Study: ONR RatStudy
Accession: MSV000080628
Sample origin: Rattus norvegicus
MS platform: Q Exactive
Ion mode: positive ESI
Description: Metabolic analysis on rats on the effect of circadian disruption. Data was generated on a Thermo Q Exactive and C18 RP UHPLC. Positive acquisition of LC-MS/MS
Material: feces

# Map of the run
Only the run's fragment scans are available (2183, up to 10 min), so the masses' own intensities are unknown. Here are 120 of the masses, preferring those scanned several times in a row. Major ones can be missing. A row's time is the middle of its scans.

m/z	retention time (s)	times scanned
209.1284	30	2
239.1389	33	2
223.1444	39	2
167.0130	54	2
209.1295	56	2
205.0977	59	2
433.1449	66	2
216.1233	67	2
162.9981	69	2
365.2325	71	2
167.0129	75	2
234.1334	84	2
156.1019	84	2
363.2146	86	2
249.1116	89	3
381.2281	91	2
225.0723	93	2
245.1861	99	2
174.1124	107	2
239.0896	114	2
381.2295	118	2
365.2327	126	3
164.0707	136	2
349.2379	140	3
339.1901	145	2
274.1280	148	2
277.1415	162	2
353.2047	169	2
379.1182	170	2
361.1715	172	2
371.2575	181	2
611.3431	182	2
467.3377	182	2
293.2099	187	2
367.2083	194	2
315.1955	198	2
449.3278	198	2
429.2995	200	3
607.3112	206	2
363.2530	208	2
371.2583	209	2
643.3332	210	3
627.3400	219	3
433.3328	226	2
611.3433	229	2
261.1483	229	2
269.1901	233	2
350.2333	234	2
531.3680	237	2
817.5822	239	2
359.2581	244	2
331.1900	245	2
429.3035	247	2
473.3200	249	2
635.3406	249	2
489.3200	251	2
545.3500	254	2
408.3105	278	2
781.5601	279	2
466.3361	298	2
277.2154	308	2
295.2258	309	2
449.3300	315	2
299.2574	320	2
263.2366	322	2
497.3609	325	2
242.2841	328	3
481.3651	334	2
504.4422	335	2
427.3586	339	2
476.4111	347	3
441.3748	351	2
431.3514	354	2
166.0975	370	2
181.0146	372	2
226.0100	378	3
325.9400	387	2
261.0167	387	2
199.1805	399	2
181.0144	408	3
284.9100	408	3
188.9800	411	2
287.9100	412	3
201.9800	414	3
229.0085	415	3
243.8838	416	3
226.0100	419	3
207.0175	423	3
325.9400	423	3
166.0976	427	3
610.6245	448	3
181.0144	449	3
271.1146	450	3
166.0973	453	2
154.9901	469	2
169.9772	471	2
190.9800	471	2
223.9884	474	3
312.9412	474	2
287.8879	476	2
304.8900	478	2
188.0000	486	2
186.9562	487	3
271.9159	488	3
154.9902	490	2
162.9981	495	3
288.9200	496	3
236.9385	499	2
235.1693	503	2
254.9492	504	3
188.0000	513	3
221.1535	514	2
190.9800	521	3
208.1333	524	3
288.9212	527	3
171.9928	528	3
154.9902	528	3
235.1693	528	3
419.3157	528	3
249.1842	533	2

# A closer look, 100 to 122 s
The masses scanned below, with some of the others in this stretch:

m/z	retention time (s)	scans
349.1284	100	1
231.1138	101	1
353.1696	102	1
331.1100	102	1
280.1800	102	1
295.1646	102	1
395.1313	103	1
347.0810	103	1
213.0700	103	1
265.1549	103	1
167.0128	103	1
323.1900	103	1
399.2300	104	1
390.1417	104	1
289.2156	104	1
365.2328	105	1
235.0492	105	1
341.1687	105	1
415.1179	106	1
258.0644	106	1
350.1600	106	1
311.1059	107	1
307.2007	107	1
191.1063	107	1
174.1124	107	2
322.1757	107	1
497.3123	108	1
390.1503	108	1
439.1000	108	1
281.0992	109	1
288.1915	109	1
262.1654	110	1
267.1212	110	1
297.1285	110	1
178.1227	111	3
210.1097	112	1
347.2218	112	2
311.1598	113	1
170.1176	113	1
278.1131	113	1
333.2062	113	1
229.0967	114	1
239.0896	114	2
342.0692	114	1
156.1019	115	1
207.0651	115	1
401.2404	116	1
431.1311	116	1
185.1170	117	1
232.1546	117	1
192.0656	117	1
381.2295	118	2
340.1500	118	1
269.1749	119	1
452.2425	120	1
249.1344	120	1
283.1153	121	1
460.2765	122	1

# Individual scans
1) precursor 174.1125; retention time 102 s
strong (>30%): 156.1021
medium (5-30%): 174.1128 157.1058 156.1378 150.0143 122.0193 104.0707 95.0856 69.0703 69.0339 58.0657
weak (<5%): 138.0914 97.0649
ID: Composition C8H16NO3+; not identified further.

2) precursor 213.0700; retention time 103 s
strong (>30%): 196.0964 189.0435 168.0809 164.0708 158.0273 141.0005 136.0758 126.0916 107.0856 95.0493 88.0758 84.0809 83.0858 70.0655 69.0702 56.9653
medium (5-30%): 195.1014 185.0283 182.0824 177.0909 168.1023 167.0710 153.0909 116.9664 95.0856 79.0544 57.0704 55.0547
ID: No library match. No confident formula. Low-mass fragments fit 107.0856 C8H11+, 88.0758 C4H10NO+, 84.0809 C5H10N+, 83.0858 C6H11+, 69.0702 C5H9+. Possible markers: 84.0809 (lysine or pipecolate immonium).

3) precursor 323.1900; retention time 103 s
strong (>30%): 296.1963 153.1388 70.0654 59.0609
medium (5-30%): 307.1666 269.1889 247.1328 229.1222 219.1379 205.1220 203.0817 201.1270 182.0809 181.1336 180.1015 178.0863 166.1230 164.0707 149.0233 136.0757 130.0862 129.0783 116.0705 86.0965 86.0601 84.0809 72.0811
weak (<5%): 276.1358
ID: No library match. No confident formula. Low-mass fragments fit 166.1230 C10H16NO+, 153.1388 C9H17N2+, 84.0809 C5H10N+, 70.0654 C4H8N+, 59.0609 C2H7N2+. Possible markers: 84.0809 (lysine or pipecolate immonium), 70.0654 (proline immonium).

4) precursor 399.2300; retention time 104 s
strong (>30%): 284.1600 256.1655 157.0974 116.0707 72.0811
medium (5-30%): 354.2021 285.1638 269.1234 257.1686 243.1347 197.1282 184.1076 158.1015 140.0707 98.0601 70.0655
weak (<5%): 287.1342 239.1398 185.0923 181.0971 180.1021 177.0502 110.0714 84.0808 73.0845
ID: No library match. No confident formula. Low-mass fragments fit 116.0707 C5H10NO2+, 72.0811 C4H10N+, 70.0655 C4H8N+.

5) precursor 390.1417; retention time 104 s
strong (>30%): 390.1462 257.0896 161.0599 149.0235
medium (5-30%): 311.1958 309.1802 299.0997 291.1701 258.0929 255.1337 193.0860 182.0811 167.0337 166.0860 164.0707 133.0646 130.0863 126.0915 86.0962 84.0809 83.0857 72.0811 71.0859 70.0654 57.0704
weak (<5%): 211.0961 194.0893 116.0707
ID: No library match. No confident formula. Low-mass fragments fit 84.0809 C5H10N+, 83.0857 C6H11+, 72.0811 C4H10N+, 71.0859 C5H11+, 57.0704 C4H9+. Possible markers: 84.0809 (lysine or pipecolate immonium).

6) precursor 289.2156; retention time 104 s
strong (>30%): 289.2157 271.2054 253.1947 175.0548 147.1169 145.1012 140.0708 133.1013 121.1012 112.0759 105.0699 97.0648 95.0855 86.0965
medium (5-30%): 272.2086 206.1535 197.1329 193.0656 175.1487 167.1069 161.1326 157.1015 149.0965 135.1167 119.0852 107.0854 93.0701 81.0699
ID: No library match. No confident formula. Precursor loses H2O to 271.2054, 2 H2O to 253.1947. Low-mass fragments fit 147.1169 C11H15+, 145.1012 C11H13+, 105.0699 C8H9+, 95.0855 C7H11+, 86.0965 C5H12N+. Possible markers: 86.0965 (leucine or isoleucine immonium).

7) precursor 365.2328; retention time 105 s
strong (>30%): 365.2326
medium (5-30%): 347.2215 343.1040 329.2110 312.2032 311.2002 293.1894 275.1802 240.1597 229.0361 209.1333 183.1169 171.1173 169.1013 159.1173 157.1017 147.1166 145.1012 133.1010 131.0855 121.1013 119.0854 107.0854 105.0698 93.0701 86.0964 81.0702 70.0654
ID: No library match. No confident formula. Precursor loses H2O to 347.2215, 2 H2O to 329.2110, 3 H2O to 311.2002. Low-mass fragments fit 157.1017 C12H13+, 145.1012 C11H13+, 131.0855 C10H11+, 107.0854 C8H11+, 81.0702 C6H9+.

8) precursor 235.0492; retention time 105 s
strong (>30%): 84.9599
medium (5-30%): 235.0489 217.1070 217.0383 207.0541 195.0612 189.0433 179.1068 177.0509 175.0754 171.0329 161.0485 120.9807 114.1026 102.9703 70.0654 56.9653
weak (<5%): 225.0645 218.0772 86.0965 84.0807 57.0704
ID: Reads as calcium adduct ion (CaC7H15O6+).

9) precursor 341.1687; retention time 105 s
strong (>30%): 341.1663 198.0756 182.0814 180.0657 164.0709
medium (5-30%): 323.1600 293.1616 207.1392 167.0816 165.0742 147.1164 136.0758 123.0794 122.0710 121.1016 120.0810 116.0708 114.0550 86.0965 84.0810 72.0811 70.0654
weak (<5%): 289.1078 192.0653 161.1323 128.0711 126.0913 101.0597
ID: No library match. Ranked ion formulas (unconfirmed): C16H25N2O6+ 0.34. Low-mass fragments fit 122.0710 C6H8N3+, 116.0708 C5H10NO2+, 86.0965 C5H12N+, 84.0810 C5H10N+, 70.0654 C4H8N+. Possible markers: 86.0965 (leucine or isoleucine immonium), 84.0810 (lysine or pipecolate immonium), 70.0654 (proline immonium).

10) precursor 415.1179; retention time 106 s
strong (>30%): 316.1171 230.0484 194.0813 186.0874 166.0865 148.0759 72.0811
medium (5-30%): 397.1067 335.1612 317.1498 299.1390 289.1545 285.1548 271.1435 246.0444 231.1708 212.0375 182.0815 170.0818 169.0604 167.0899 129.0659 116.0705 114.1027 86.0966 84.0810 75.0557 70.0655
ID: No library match. Ranked ion formulas (unconfirmed): C18H19N6O4S+ 0.11. Precursor loses H2O to 397.1067, SO3 to 335.1612, C8H13NO5 to 212.0375. Low-mass fragments fit 170.0818 C8H12NO3+, 169.0604 C7H9N2O3+, 75.0557 C2H7N2O+, 72.0811 C4H10N+, 70.0655 C4H8N+. Possible markers: 70.0655 (proline immonium).

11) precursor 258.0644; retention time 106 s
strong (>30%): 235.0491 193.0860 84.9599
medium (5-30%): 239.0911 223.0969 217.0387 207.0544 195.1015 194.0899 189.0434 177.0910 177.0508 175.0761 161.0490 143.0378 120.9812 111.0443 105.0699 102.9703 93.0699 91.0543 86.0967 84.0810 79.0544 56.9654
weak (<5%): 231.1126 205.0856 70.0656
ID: Reads as calcium adduct ion (CaC9H16NO5+).

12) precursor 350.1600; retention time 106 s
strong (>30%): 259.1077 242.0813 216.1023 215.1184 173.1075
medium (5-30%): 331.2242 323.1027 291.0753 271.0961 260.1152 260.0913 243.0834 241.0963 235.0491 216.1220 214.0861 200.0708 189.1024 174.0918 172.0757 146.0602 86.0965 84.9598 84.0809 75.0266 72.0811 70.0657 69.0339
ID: Best ion formula, uncertain: C18H24NO6+. A better scan would help confirm this.

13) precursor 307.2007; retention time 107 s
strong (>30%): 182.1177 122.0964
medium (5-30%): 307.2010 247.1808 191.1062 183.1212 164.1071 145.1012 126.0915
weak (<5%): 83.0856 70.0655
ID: Assigned ions: 247.1808 C15H23N2O+, 182.1177 C10H16NO2+, 164.1071 C10H14NO+, 122.0964 C8H12N+. Best ion formula, uncertain: C17H27N2O3+.

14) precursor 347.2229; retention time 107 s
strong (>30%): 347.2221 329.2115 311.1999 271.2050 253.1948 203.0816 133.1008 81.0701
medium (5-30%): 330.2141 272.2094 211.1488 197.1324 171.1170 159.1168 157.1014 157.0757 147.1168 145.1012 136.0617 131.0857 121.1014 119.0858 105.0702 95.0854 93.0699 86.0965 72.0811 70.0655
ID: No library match. No confident formula. Precursor loses H2O to 329.2115. Low-mass fragments fit 159.1168 C12H15+, 157.0757 C10H9N2+, 145.1012 C11H13+, 119.0858 C9H11+, 81.0701 C6H9+.

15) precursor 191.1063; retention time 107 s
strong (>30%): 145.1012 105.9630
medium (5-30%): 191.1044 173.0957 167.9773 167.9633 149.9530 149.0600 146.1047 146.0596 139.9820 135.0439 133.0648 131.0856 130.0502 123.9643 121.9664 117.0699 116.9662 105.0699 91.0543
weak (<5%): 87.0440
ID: Best ion formula, uncertain: C12H15O2+. Possibly formed in the source.

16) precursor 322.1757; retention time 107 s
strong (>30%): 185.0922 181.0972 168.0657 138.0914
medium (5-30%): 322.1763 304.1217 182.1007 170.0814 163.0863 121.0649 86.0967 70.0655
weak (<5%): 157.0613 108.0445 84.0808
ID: Best ion formula, uncertain: C16H24N3O4+. A better scan would help confirm this.
Structure candidates for C16H23N3O4 [M+H]+, most likely first:
CC(=O)NC(Cc1ccccc1)C(=O)NC(CCCN)C(=O)O (in silico) (0.11)
not listed (0.89)

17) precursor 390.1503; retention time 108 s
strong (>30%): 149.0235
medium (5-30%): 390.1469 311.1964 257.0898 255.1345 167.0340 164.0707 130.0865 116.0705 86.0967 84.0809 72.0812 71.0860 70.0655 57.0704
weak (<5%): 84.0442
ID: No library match. Ranked ion formulas (unconfirmed): C15H24N3O9+ 0.50. If right, neutral C15H23N3O9, [M+H]+. Low-mass fragments fit 116.0705 C5H10NO2+, 84.0809 C5H10N+, 71.0860 C5H11+, 70.0655 C4H8N+, 57.0704 C4H9+. Possible markers: 84.0809 (lysine or pipecolate immonium).

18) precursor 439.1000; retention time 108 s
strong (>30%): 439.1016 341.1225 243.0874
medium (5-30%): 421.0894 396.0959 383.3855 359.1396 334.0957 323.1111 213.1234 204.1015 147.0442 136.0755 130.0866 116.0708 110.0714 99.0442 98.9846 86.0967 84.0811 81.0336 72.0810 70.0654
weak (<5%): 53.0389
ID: C17H20N4O8P+; most likely C17H19N4O8P as [M+H]+. No structure assigned. Class: Pteridines and derivatives.
Structure candidates for C17H19N4O8P [M+H]+, most likely first:
Cc1cc2nc3c(O)nc(=O)nc-3n(CC(O)C(O)C3COP(=O)(O)O3)c2cc1C (0.14)
Cc1cc2nc3c(=O)[nH]c(=O)nc-3n(CC(O)C3OP(=O)(O)OCC3O)c2cc1C (in silico) (0.03)
not listed (0.83)

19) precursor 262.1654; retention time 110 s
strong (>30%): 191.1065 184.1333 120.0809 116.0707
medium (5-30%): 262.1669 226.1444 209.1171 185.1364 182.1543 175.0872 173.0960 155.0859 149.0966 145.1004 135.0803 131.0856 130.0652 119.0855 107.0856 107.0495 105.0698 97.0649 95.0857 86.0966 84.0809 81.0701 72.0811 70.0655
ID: C12H24NO5+; most likely C12H23NO5 as [M+H]+. No structure assigned.

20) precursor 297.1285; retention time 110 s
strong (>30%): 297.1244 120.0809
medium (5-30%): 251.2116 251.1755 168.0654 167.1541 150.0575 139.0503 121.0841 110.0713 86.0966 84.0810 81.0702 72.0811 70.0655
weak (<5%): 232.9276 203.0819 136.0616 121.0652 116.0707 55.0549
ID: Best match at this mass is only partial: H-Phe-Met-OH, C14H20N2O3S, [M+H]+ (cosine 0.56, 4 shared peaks). No confident formula. Low-mass fragments fit 120.0809 C8H10N+, 86.0966 C5H12N+, 84.0810 C5H10N+, 72.0811 C4H10N+, 70.0655 C4H8N+. Possible markers: 120.0809 (phenylalanine immonium), 86.0966 (leucine or isoleucine immonium), 84.0810 (lysine or pipecolate immonium).

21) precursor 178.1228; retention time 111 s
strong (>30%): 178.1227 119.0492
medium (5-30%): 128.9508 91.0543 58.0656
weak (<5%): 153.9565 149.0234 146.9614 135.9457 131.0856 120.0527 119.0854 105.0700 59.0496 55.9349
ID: Tentatively trimethyl(phenacyl)azanium, C[N+](C)(C)CC(=O)c1ccccc1 (C11H16NO, [M]+).
Structure candidates for C11H16NO [M]+, most likely first:
trimethyl(phenacyl)azanium, C[N+](C)(C)CC(=O)c1ccccc1 (0.62)
not listed (0.38)

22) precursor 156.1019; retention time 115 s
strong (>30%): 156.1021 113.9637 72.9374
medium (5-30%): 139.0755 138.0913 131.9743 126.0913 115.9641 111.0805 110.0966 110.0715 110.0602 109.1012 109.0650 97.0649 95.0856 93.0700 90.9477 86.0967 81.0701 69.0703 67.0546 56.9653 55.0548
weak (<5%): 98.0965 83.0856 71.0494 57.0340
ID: Composition C8H14NO2+; not identified further.

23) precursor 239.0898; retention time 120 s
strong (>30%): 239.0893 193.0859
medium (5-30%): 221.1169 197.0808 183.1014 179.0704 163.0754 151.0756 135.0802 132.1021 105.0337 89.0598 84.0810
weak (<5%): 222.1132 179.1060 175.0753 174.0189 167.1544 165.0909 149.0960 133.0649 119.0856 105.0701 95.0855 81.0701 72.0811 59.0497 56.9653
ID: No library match. No confident formula. Low-mass fragments fit 119.0856 C9H11+, 105.0701 C8H9+, 89.0598 C4H9O2+, 84.0810 C5H10N+, 59.0497 C3H7O+. Possible markers: 89.0598 (polyethylene glycol unit), 84.0810 (lysine or pipecolate immonium).

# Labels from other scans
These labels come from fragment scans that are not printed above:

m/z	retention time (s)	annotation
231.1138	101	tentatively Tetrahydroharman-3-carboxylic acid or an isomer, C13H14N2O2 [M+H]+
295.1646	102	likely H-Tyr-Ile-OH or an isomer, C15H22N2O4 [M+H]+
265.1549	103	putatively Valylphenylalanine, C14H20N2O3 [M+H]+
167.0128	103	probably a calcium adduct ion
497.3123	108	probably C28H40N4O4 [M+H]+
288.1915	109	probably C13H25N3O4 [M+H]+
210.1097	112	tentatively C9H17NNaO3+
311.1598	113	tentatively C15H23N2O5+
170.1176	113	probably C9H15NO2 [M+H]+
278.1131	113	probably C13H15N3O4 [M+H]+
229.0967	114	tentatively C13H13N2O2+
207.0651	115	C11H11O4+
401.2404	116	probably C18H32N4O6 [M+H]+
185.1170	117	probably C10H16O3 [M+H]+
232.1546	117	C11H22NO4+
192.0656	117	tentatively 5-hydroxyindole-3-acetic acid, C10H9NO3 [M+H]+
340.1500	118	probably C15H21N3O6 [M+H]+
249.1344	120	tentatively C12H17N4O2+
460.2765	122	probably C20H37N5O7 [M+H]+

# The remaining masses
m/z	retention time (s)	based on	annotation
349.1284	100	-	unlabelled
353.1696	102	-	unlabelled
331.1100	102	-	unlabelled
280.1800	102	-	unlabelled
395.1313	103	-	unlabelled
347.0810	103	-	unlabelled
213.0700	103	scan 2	unlabelled
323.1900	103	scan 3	unlabelled
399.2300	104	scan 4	unlabelled
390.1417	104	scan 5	unlabelled
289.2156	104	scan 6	unlabelled
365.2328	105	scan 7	unlabelled
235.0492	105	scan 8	probably a calcium adduct ion
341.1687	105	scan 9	unlabelled
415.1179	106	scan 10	unlabelled
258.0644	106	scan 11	probably a calcium adduct ion
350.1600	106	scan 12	tentatively C18H24NO6+
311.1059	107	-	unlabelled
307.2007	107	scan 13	tentatively C17H27N2O3+
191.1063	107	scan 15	tentatively C12H15O2+
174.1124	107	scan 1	C8H16NO3+
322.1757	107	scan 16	tentatively C16H24N3O4+
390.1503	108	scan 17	unlabelled
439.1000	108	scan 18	probably C17H19N4O8P [M+H]+
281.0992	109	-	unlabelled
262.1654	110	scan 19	probably C12H23NO5 [M+H]+
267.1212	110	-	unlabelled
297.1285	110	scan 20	unlabelled
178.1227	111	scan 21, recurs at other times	tentatively trimethyl(phenacyl)azanium, C11H16NO [M]+ (perhaps background, or a peak's tail)
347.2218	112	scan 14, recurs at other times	unlabelled (perhaps background, or a peak's tail)
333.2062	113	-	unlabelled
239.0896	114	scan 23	unlabelled
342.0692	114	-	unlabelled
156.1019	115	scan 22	probably C8H14NO2+
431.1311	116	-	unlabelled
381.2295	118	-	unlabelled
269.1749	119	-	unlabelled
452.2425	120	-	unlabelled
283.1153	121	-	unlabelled